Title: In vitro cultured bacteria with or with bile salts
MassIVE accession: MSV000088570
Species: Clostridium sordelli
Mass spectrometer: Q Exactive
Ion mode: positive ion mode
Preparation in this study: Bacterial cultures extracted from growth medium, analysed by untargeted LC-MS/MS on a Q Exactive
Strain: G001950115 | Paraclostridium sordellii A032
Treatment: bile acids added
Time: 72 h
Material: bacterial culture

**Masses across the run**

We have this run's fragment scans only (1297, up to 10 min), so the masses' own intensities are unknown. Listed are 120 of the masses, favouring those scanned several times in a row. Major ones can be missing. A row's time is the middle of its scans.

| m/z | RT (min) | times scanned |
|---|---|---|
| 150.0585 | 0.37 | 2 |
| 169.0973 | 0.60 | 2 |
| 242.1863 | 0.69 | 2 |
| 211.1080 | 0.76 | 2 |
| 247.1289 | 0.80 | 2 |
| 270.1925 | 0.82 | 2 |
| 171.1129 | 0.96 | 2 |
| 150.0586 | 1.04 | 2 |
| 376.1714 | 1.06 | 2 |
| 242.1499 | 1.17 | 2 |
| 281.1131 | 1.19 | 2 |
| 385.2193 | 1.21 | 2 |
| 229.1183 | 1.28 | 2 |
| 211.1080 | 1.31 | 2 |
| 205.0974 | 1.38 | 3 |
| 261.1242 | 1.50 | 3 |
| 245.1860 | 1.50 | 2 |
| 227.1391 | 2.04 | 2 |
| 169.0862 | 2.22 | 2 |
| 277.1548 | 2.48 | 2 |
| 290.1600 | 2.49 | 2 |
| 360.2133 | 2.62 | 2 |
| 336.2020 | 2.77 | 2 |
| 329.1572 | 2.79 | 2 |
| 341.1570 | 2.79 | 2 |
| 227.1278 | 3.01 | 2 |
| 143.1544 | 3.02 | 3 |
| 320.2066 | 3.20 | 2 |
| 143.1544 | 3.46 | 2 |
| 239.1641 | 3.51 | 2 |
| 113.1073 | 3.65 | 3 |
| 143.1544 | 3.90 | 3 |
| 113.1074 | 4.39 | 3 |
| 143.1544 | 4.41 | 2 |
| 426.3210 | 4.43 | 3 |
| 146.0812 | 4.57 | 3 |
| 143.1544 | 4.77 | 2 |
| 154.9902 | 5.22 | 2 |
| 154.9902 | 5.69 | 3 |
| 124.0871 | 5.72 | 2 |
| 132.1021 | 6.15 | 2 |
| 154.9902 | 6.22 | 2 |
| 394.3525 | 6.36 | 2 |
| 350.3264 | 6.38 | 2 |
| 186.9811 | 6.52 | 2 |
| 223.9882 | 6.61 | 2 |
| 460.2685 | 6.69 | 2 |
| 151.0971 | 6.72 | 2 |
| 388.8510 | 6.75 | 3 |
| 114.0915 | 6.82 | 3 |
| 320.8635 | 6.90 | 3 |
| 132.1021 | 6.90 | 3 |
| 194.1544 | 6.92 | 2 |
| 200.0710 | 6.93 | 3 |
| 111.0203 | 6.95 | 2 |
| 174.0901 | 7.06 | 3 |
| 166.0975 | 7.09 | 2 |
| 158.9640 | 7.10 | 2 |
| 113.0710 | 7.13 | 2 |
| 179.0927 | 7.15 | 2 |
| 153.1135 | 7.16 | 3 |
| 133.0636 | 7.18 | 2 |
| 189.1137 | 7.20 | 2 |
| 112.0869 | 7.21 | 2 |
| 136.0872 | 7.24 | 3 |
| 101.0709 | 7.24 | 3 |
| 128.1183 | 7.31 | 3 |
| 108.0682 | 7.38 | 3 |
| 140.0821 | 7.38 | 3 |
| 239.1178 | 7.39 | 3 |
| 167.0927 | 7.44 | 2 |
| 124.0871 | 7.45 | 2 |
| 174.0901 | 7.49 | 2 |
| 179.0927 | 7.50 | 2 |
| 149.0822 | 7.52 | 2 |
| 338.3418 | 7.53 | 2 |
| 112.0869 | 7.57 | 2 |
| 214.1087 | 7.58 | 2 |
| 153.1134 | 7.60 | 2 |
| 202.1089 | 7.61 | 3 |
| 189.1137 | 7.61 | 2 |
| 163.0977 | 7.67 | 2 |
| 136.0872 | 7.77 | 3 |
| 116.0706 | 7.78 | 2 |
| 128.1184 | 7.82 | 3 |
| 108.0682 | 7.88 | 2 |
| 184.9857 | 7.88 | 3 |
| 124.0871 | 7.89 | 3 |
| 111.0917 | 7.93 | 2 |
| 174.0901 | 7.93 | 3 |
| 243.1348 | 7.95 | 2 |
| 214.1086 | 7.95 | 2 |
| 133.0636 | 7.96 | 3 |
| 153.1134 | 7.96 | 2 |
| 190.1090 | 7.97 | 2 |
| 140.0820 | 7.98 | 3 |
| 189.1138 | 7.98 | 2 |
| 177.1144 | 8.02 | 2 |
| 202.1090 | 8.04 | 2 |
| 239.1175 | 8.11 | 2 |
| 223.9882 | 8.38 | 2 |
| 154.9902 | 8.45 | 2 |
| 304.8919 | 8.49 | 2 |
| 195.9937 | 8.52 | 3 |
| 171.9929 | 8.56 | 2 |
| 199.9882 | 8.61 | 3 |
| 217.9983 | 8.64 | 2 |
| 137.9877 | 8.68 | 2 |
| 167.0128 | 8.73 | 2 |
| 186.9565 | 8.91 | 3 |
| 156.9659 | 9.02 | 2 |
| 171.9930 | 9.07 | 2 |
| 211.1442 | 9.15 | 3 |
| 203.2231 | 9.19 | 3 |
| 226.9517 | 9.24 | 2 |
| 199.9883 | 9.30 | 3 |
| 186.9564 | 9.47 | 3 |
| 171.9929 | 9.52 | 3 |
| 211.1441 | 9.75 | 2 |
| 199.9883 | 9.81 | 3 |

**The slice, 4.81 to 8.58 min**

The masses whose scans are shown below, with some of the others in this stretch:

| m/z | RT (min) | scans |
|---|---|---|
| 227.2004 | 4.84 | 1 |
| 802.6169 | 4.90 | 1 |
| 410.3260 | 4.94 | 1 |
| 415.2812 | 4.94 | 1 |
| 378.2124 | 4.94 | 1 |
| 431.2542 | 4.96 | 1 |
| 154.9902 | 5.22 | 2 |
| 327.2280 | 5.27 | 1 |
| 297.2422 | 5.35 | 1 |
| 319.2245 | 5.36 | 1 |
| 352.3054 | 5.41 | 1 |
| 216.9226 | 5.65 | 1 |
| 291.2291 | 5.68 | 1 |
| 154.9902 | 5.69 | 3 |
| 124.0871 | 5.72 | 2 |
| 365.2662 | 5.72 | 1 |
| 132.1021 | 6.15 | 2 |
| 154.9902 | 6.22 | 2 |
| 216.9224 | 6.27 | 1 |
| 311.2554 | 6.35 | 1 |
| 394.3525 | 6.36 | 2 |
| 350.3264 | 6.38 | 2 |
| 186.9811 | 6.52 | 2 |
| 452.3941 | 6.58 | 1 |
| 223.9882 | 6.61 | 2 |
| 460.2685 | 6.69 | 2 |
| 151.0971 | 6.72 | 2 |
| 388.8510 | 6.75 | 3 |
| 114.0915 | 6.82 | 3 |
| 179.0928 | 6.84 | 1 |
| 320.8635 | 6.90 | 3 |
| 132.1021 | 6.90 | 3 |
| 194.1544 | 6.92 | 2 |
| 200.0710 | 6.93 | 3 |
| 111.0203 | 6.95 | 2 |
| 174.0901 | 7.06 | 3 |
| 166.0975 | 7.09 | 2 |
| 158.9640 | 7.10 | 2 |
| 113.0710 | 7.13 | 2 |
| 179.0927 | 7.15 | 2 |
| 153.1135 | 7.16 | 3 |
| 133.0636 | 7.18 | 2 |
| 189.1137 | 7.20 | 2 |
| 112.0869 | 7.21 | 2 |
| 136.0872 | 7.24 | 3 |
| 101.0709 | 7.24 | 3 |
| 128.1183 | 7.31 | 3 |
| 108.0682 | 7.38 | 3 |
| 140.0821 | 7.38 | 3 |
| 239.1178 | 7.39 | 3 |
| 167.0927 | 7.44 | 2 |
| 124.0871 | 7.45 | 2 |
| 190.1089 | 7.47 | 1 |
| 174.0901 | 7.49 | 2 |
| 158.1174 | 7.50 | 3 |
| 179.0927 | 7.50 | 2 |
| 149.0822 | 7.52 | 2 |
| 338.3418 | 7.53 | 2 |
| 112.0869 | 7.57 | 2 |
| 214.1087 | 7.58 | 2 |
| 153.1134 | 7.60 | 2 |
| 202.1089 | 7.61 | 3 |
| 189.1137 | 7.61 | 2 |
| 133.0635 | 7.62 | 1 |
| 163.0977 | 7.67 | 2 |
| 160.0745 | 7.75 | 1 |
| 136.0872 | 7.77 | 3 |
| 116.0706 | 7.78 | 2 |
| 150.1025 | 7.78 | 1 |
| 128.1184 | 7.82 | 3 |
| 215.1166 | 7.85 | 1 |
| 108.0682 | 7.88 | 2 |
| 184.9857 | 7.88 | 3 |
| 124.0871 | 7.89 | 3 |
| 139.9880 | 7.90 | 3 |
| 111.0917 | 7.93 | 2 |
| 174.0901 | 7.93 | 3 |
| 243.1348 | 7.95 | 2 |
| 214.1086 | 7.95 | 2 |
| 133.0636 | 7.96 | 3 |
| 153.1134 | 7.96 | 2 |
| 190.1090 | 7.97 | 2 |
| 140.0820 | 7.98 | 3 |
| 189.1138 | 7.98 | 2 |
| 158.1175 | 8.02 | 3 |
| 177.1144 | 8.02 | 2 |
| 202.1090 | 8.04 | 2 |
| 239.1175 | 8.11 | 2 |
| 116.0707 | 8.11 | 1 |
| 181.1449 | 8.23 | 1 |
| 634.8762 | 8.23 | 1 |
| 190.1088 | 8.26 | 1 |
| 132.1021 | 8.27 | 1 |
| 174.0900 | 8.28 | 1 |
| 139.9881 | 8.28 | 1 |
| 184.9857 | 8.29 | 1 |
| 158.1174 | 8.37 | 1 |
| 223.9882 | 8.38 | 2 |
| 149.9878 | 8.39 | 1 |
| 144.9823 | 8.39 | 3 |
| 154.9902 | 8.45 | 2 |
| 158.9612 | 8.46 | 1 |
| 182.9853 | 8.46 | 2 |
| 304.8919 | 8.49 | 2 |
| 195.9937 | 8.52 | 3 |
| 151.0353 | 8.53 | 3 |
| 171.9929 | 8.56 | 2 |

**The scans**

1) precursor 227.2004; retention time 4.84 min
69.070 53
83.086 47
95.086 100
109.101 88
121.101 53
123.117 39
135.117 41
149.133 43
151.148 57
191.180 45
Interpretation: Fragment formulas: 151.148 C11H19+, 121.101 C9H13+, 109.101 C8H13+, 95.086 C7H11+, 83.086 C6H11+, 69.070 C5H9+. Likely formula C14H26O2 ([M+H]+, ion C14H27O2+).

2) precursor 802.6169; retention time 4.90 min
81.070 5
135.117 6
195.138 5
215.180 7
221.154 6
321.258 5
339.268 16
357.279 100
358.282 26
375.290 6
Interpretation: Tentative composition C48H84NO8+. This ion alone may not settle the call.

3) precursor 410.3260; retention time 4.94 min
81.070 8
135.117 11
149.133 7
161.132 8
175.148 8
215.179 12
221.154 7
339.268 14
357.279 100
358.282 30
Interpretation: Peaks explained: 357.279 C24H37O2+, 339.268 C24H35O+, 215.179 C16H23+. [M+NH4]+ of Deoxycholic acid (C24H40O4); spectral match. CC(CCC(=O)O)C1CCC2C3CCC4CC(O)CCC4(C)C3CC(O)C12C Could also be ChenoDeoxyCholic acid (CC(CCC(=O)O)C1CCC2C3C(O)CC4CC(O)CCC4(C)C3CCC12C). Compound class: Lipids and lipid-like molecules / Steroids and steroid derivatives.

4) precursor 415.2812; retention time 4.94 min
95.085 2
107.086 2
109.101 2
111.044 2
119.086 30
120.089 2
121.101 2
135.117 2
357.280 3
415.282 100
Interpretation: Elutes with scan 3, and together they fit one molecule, C24H40O4, as [M+NH4]+ there and [M+Na]+ here. That would make the ion C24H40NaO4+.
Ranked candidates for C24H40O4 [M+Na]+: Deoxycholic acid, CC(CCC(=O)O)C1CCC2C3CCC4CC(O)CCC4(C)C3CC(O)C12C, p=0.20; CC(CCC(=O)O)C1CCC2C3CCC4CC(O)CCC4(C)C3C(O)CC12C, p=0.12; Hyodeoxycholic acid, CC(CCC(=O)O)C1CCC2C3CC(O)C4CC(O)CCC4(C)C3CCC12C, p=0.10; Isodeoxycholic acid, CC(CCC(=O)O)C1CCC2C3C(O)CC4CCCCC4(C)C3CC(O)C12C, p=0.08; Avideoxycholic acid, CC(CCC(=O)O)C1C(O)CC2C3CCC4CC(O)CCC4(C)C3CCC21C, p=0.06; something else, p=0.44

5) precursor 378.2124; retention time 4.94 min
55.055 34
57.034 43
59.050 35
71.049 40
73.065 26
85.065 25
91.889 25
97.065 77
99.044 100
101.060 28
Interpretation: The ion is C17H32NO8+.
Ranked candidates for C17H28O8 [M+NH4]+: C(OCC(COCC1CO1)(COCC1CO1)COCC1CO1)C1CO1, p=0.23; something else, p=0.77

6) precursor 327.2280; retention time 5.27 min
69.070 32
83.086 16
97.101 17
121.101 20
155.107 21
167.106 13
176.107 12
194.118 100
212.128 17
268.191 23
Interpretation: Fragment formulas: 268.191 C15H26NO3+, 212.128 C11H18NO3+, 194.118 C11H16NO2+, 155.107 C9H15O2+, 121.101 C9H13+, 69.070 C5H9+. Likely formula C17H27NO4 ([M+NH4]+, ion C17H31N2O4+).

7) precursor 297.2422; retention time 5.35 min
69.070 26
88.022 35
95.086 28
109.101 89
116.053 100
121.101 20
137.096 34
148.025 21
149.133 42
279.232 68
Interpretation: Precursor loses H2O to 279.232. Assigned product ions: 279.232 C18H31O2+, 149.133 C11H17+, 109.101 C8H13+. The ion is C18H33O3+.

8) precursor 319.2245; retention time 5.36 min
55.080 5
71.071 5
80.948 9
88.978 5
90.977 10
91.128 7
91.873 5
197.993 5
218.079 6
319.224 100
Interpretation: The ion is C18H32NaO3+. This ion alone may not settle the call.

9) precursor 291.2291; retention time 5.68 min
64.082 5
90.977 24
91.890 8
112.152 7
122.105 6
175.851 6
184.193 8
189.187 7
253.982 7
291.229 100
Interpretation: The ion is C17H32NaO2+. This ion alone may not settle the call.

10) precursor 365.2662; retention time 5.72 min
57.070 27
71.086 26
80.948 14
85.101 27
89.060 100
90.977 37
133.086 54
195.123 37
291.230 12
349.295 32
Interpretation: Assigned ions: 85.101 C6H13+, 71.086 C5H11+, 57.070 C4H9+. Tentative composition C20H38NaO4+.

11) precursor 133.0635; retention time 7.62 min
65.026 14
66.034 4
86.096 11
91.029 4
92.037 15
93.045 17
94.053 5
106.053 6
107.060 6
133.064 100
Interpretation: Precursor loses HCN to 106.053. Low-mass fragments fit 93.045 C5H5N2+, 91.029 C5H3N2+, 86.096 C5H12N+, 66.034 C4H4N+. Often a marker: 86.096 (leucine or isoleucine immonium); isomers are possible. No confident formula. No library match.

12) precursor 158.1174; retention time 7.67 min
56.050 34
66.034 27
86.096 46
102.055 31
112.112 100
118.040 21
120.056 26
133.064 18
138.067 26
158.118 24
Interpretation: Precursor loses CH2O2 to 112.112, C4H8 to 102.055. Fragment formulas: 112.112 C7H14N+, 86.096 C5H12N+, 56.050 C3H6N+. Likely formula C8H15NO2 ([M+H]+, ion C8H16NO2+).
Ranked candidates for C8H15NO2 [M+H]+: 2-methyl-4-(2-methylpropyl)-1,3-oxazolidin-5-one, CC(C)CC1NC(C)OC1=O, p=0.19; something else, p=0.81

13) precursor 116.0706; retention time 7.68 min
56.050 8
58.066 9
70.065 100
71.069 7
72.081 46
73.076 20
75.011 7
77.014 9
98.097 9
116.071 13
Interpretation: Precursor loses CO2 to 72.081, CH2O2 to 70.065. Assigned ions: 72.081 C4H10N+, 70.065 C4H8N+, 58.066 C3H8N+, 56.050 C3H6N+. Likely Proline, O=C(O)C1CCCN1 (C5H9NO2, [M+H]+).
Ranked candidates for C5H9NO2 [M+H]+: Proline, O=C(O)C1CCCN1, p=0.71; 2-(prop-1-enylamino)acetic acid, CC=CNCC(=O)O, p=0.05; something else, p=0.24

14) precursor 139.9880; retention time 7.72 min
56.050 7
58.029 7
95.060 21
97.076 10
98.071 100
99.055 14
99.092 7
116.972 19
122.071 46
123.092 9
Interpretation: No confident formula. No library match.

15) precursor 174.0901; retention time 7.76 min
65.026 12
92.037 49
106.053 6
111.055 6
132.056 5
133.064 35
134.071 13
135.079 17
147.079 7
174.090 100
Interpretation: Precursor loses HCN to 147.079. Low-mass fragments fit 134.071 C7H8N3+. No confident formula. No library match.

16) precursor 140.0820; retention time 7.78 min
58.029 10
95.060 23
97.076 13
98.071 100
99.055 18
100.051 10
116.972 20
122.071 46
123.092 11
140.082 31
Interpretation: Precursor loses H2O to 122.071, C2H2O to 98.071, HNCO to 97.076, CH3NO to 95.060. Fragment formulas: 122.071 C6H8N3+, 99.055 C4H7N2O+, 98.071 C4H8N3+, 95.060 C5H7N2+. Likely formula C6H9N3O ([M+H]+, ion C6H10N3O+).

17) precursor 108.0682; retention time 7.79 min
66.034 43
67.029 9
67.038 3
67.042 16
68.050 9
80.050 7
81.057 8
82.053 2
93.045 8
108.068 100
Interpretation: Precursor loses HCN to 81.057. Low-mass fragments fit 93.045 C5H5N2+, 80.050 C5H6N+, 68.050 C4H6N+, 67.029 C3H3N2+, 66.034 C4H4N+. No confident formula. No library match.

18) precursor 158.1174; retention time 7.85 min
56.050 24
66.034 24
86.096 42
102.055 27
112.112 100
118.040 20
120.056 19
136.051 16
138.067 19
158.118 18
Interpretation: Precursor loses CH2O2 to 112.112, C4H8 to 102.055. Peaks explained: 112.112 C7H14N+, 102.055 C4H8NO2+, 86.096 C5H12N+, 66.034 C4H4N+, 56.050 C3H6N+. Likely formula C8H15NO2 ([M+H]+, ion C8H16NO2+).
Ranked candidates for C8H15NO2 [M+H]+: 2-methyl-4-(2-methylpropyl)-1,3-oxazolidin-5-one, CC(C)CC1NC(C)OC1=O, p=0.19; something else, p=0.81

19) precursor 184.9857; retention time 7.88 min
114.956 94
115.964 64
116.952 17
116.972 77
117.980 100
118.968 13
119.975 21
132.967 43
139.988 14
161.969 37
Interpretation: Likely inorganic or metal-containing ion. A better scan would help confirm this.

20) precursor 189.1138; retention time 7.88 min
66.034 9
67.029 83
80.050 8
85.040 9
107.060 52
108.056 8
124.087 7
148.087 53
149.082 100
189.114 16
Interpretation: The ion is C10H13N4+. A better scan would help confirm this.

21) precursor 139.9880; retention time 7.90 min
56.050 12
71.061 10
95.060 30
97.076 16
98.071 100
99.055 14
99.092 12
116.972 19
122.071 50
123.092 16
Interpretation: No confident formula. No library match.

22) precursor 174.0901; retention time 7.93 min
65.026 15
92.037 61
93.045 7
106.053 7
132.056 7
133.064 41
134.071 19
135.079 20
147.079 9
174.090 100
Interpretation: Precursor loses HCN to 147.079. Low-mass fragments fit 134.071 C7H8N3+. No confident formula. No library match.

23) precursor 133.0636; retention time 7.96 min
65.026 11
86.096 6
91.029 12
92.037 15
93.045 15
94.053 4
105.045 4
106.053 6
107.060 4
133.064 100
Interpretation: Precursor loses HCN to 106.053. Low-mass fragments fit 105.045 C6H5N2+, 93.045 C5H5N2+, 91.029 C5H3N2+, 86.096 C5H12N+. Often a marker: 86.096 (leucine or isoleucine immonium); isomers are possible. No confident formula. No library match.

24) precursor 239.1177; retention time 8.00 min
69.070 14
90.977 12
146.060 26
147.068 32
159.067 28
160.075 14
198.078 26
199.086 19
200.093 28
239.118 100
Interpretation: Tentative composition C15H15N2O+. A better scan would help confirm this.

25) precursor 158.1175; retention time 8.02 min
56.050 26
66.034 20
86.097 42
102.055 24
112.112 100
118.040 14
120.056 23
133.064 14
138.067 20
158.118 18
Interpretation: Precursor loses CH2O2 to 112.112, C4H8 to 102.055. Assigned product ions: 112.112 C7H14N+, 86.097 C5H12N+. Likely formula C8H15NO2 ([M+H]+, ion C8H16NO2+).
Ranked candidates for C8H15NO2 [M+H]+: 2-methyl-4-(2-methylpropyl)-1,3-oxazolidin-5-one, CC(C)CC1NC(C)OC1=O, p=0.19; something else, p=0.81

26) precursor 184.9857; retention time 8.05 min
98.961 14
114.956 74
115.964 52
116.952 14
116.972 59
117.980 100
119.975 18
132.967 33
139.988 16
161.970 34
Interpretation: Likely inorganic or metal-containing ion. A better scan would help confirm this.

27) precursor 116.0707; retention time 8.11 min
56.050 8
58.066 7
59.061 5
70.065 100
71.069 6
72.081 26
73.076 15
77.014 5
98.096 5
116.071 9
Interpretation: Precursor loses CO2 to 72.081, CH2O2 to 70.065. Fragment formulas: 72.081 C4H10N+, 70.065 C4H8N+, 56.050 C3H6N+. Likely Proline, O=C(O)C1CCCN1 (C5H9NO2, [M+H]+).
Ranked candidates for C5H9NO2 [M+H]+: Proline, O=C(O)C1CCCN1, p=0.71; 2-(prop-1-enylamino)acetic acid, CC=CNCC(=O)O, p=0.05; something else, p=0.24

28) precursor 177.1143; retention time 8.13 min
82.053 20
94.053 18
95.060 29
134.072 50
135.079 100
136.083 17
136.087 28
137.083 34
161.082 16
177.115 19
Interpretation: Tentative composition C9H13N4+. A better scan would help confirm this.

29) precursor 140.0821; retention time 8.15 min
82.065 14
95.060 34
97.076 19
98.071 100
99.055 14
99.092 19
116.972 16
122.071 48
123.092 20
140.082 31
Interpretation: Precursor loses H2O to 122.071, C2H2O to 98.071, HNCO to 97.076, CH3NO to 95.060. Assigned product ions: 122.071 C6H8N3+, 98.071 C4H8N3+, 95.060 C5H7N2+. Likely formula C6H9N3O ([M+H]+, ion C6H10N3O+).

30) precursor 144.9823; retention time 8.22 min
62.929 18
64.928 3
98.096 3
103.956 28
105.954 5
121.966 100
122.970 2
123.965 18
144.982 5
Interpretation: Likely inorganic or metal-containing ion.

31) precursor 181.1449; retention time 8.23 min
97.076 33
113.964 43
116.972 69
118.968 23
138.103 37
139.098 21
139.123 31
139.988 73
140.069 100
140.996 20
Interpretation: Precursor loses C3H6 to 139.098. The ion is C9H17N4+. This ion alone may not settle the call. Much of the strong signal is not assigned to this ion.

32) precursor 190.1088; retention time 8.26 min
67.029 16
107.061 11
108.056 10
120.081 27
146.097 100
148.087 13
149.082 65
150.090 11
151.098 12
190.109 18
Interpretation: Assigned ions: 151.098 C7H11N4+, 149.082 C7H9N4+, 148.087 C8H10N3+, 67.029 C3H3N2+. Tentative composition C9H12N5+.

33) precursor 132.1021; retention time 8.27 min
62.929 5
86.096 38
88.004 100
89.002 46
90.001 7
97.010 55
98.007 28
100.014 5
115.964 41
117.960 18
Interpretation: Precursor loses CH2O2 to 86.096. The ion is C6H14NO2+. Much of the strong signal is not assigned to this ion.

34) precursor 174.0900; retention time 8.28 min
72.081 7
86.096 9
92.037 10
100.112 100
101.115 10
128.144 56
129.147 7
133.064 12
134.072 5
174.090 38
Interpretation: Low-mass fragments fit 100.112 C6H14N+, 86.096 C5H12N+, 72.081 C4H10N+. No confident formula. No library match.

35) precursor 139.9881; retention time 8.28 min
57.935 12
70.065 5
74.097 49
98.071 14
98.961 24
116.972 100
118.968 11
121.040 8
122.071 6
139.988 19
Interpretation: Likely inorganic or metal-containing ion.

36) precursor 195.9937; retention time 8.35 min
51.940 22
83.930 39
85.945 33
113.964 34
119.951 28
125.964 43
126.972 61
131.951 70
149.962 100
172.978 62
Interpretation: Likely inorganic or metal-containing ion.

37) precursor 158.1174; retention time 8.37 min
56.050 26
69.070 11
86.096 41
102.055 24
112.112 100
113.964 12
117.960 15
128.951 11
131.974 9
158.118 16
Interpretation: Precursor loses CH2O2 to 112.112, C4H8 to 102.055. Assigned ions: 112.112 C7H14N+, 86.096 C5H12N+. Likely formula C8H15NO2 ([M+H]+, ion C8H16NO2+).
Ranked candidates for C8H15NO2 [M+H]+: 2-methyl-4-(2-methylpropyl)-1,3-oxazolidin-5-one, CC(C)CC1NC(C)OC1=O, p=0.09; 2-(ethenylamino)-4-methylpentanoic acid, C=CNC(CC(C)C)C(=O)O, p=0.05; something else, p=0.86

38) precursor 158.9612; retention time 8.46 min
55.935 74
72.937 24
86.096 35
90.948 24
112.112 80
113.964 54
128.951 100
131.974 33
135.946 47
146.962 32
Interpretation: Likely inorganic or metal-containing ion.

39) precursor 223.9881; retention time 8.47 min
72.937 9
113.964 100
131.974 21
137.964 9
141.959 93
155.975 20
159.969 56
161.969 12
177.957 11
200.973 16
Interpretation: Likely inorganic or metal-containing ion.

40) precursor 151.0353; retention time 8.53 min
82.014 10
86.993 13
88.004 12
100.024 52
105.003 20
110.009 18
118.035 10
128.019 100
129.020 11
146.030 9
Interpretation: Probably not a sample metabolite as such: magnesium adduct ion, MgC5H7N2O2+.

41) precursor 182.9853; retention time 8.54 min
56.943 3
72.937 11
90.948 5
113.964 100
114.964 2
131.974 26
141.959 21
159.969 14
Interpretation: Likely inorganic or metal-containing ion.

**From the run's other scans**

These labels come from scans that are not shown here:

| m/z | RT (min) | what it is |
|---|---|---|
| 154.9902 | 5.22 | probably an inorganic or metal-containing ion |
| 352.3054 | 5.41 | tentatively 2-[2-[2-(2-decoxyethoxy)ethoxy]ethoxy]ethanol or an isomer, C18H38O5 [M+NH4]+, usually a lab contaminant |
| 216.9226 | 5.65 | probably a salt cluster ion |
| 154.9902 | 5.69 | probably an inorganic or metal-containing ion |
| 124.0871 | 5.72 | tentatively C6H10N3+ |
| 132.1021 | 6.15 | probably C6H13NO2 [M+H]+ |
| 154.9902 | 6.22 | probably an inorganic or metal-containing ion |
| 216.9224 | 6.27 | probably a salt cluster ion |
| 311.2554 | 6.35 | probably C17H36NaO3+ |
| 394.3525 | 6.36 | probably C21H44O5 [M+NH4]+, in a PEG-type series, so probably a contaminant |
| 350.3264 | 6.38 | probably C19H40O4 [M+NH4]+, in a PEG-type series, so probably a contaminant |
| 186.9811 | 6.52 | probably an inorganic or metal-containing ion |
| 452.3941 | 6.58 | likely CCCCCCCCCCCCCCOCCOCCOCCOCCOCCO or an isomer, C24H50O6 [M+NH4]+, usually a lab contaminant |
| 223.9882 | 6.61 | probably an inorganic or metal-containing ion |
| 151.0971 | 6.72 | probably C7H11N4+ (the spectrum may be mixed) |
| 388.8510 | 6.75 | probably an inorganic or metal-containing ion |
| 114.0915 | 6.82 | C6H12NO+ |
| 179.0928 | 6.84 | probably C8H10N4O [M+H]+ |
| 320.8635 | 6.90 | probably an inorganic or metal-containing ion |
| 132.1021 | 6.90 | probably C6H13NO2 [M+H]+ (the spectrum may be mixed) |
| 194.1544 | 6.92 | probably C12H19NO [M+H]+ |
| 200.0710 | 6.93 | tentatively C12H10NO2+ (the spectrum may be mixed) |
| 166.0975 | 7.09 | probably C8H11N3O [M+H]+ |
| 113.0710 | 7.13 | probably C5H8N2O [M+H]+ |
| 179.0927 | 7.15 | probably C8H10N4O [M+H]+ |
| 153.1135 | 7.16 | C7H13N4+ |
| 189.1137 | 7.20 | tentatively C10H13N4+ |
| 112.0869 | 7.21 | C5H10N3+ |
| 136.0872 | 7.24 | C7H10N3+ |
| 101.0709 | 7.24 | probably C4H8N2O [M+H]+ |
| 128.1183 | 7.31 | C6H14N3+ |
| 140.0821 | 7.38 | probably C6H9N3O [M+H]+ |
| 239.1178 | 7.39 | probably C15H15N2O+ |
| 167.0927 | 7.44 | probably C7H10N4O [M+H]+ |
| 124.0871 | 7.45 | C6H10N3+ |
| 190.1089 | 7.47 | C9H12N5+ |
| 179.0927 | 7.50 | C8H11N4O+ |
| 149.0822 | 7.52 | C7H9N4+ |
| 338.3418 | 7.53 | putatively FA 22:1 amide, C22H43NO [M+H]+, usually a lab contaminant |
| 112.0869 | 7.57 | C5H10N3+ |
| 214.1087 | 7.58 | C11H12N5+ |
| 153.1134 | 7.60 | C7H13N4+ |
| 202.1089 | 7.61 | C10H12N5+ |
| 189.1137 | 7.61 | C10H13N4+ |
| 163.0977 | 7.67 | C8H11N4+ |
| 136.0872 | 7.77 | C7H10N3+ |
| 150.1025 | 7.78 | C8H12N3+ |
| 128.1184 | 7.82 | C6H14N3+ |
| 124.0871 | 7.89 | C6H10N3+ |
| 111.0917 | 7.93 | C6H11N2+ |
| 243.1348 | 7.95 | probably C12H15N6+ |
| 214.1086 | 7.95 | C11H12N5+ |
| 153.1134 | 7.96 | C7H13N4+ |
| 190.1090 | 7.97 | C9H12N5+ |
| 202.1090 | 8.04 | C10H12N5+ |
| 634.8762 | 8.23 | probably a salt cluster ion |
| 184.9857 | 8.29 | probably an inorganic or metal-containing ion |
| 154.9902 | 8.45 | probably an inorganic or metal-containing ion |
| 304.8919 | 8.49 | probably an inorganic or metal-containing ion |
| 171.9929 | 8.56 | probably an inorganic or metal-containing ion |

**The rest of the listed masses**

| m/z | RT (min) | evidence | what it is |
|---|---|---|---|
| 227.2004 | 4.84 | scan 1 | probably C14H26O2 [M+H]+ |
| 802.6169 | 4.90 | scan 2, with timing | probably [2M+NH4]+ of the molecule that gives 410.3260 (putatively Deoxycholic acid or an isomer) |
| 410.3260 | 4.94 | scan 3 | putatively Deoxycholic acid or an isomer, C24H40O4 [M+NH4]+ |
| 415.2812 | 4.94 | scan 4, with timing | probably [M+Na]+ of the molecule that gives 410.3260 (putatively Deoxycholic acid or an isomer) |
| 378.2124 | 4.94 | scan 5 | C17H32NO8+ |
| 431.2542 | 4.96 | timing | probably [M+K]+ of the molecule that gives 410.3260 (putatively Deoxycholic acid or an isomer) |
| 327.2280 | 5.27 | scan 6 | probably C17H27NO4 [M+NH4]+ |
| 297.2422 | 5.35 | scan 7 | C18H33O3+ |
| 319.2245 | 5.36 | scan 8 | probably C18H32NaO3+ |
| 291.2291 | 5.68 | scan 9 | probably C17H32NaO2+ |
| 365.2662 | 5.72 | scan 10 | tentatively C20H38NaO4+ |
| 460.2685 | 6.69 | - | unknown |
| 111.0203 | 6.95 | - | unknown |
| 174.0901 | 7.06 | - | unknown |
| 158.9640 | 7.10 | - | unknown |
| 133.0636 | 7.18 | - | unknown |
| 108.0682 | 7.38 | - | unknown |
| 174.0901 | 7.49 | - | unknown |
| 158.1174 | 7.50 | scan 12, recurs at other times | probably C8H15NO2 [M+H]+ (perhaps background, or a peak's tail) |
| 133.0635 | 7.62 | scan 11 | unknown |
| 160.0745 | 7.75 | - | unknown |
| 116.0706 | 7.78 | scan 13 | likely Proline, C5H9NO2 [M+H]+ |
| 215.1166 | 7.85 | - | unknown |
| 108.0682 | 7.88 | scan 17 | unknown |
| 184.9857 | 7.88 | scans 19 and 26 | probably an inorganic or metal-containing ion |
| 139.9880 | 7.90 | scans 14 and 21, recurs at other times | unknown (perhaps background, or a peak's tail) |
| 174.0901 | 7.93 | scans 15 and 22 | unknown |
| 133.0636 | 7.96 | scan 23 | unknown |
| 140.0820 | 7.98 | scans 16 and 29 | probably C6H9N3O [M+H]+ |
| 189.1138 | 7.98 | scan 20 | probably C10H13N4+ |
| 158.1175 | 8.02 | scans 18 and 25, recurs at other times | probably C8H15NO2 [M+H]+ (perhaps background, or a peak's tail) |
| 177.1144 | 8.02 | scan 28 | tentatively C9H13N4+ |
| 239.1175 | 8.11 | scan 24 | tentatively C15H15N2O+ |
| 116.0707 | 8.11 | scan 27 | likely Proline, C5H9NO2 [M+H]+ |
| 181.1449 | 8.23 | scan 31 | probably C9H17N4+ (the spectrum may be mixed) |
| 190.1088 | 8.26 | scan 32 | tentatively C9H12N5+ |
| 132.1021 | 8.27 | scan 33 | probably C6H14NO2+ (the spectrum may be mixed) |
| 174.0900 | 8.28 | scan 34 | unknown |
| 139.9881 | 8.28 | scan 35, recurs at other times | probably an inorganic or metal-containing ion (perhaps background, or a peak's tail) |
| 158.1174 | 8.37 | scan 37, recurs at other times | probably C8H15NO2 [M+H]+ (perhaps background, or a peak's tail) |
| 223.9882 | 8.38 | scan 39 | probably an inorganic or metal-containing ion |
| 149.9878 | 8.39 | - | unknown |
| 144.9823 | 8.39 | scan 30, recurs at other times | probably an inorganic or metal-containing ion (perhaps background, or a peak's tail) |
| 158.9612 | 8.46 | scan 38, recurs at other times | probably an inorganic or metal-containing ion (perhaps background, or a peak's tail) |
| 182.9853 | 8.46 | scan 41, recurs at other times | probably an inorganic or metal-containing ion (perhaps background, or a peak's tail) |
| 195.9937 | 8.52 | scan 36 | probably an inorganic or metal-containing ion |
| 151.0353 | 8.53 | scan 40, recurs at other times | probably a magnesium adduct ion (perhaps background, or a peak's tail) |

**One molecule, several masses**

- At 4.94 min, 4 masses probably come from one molecule, putatively Deoxycholic acid or an isomer (C24H40O4): 410.3260 [M+NH4]+, 415.2812 [M+Na]+, 431.2542 [M+K]+ and 802.6169 [2M+NH4]+.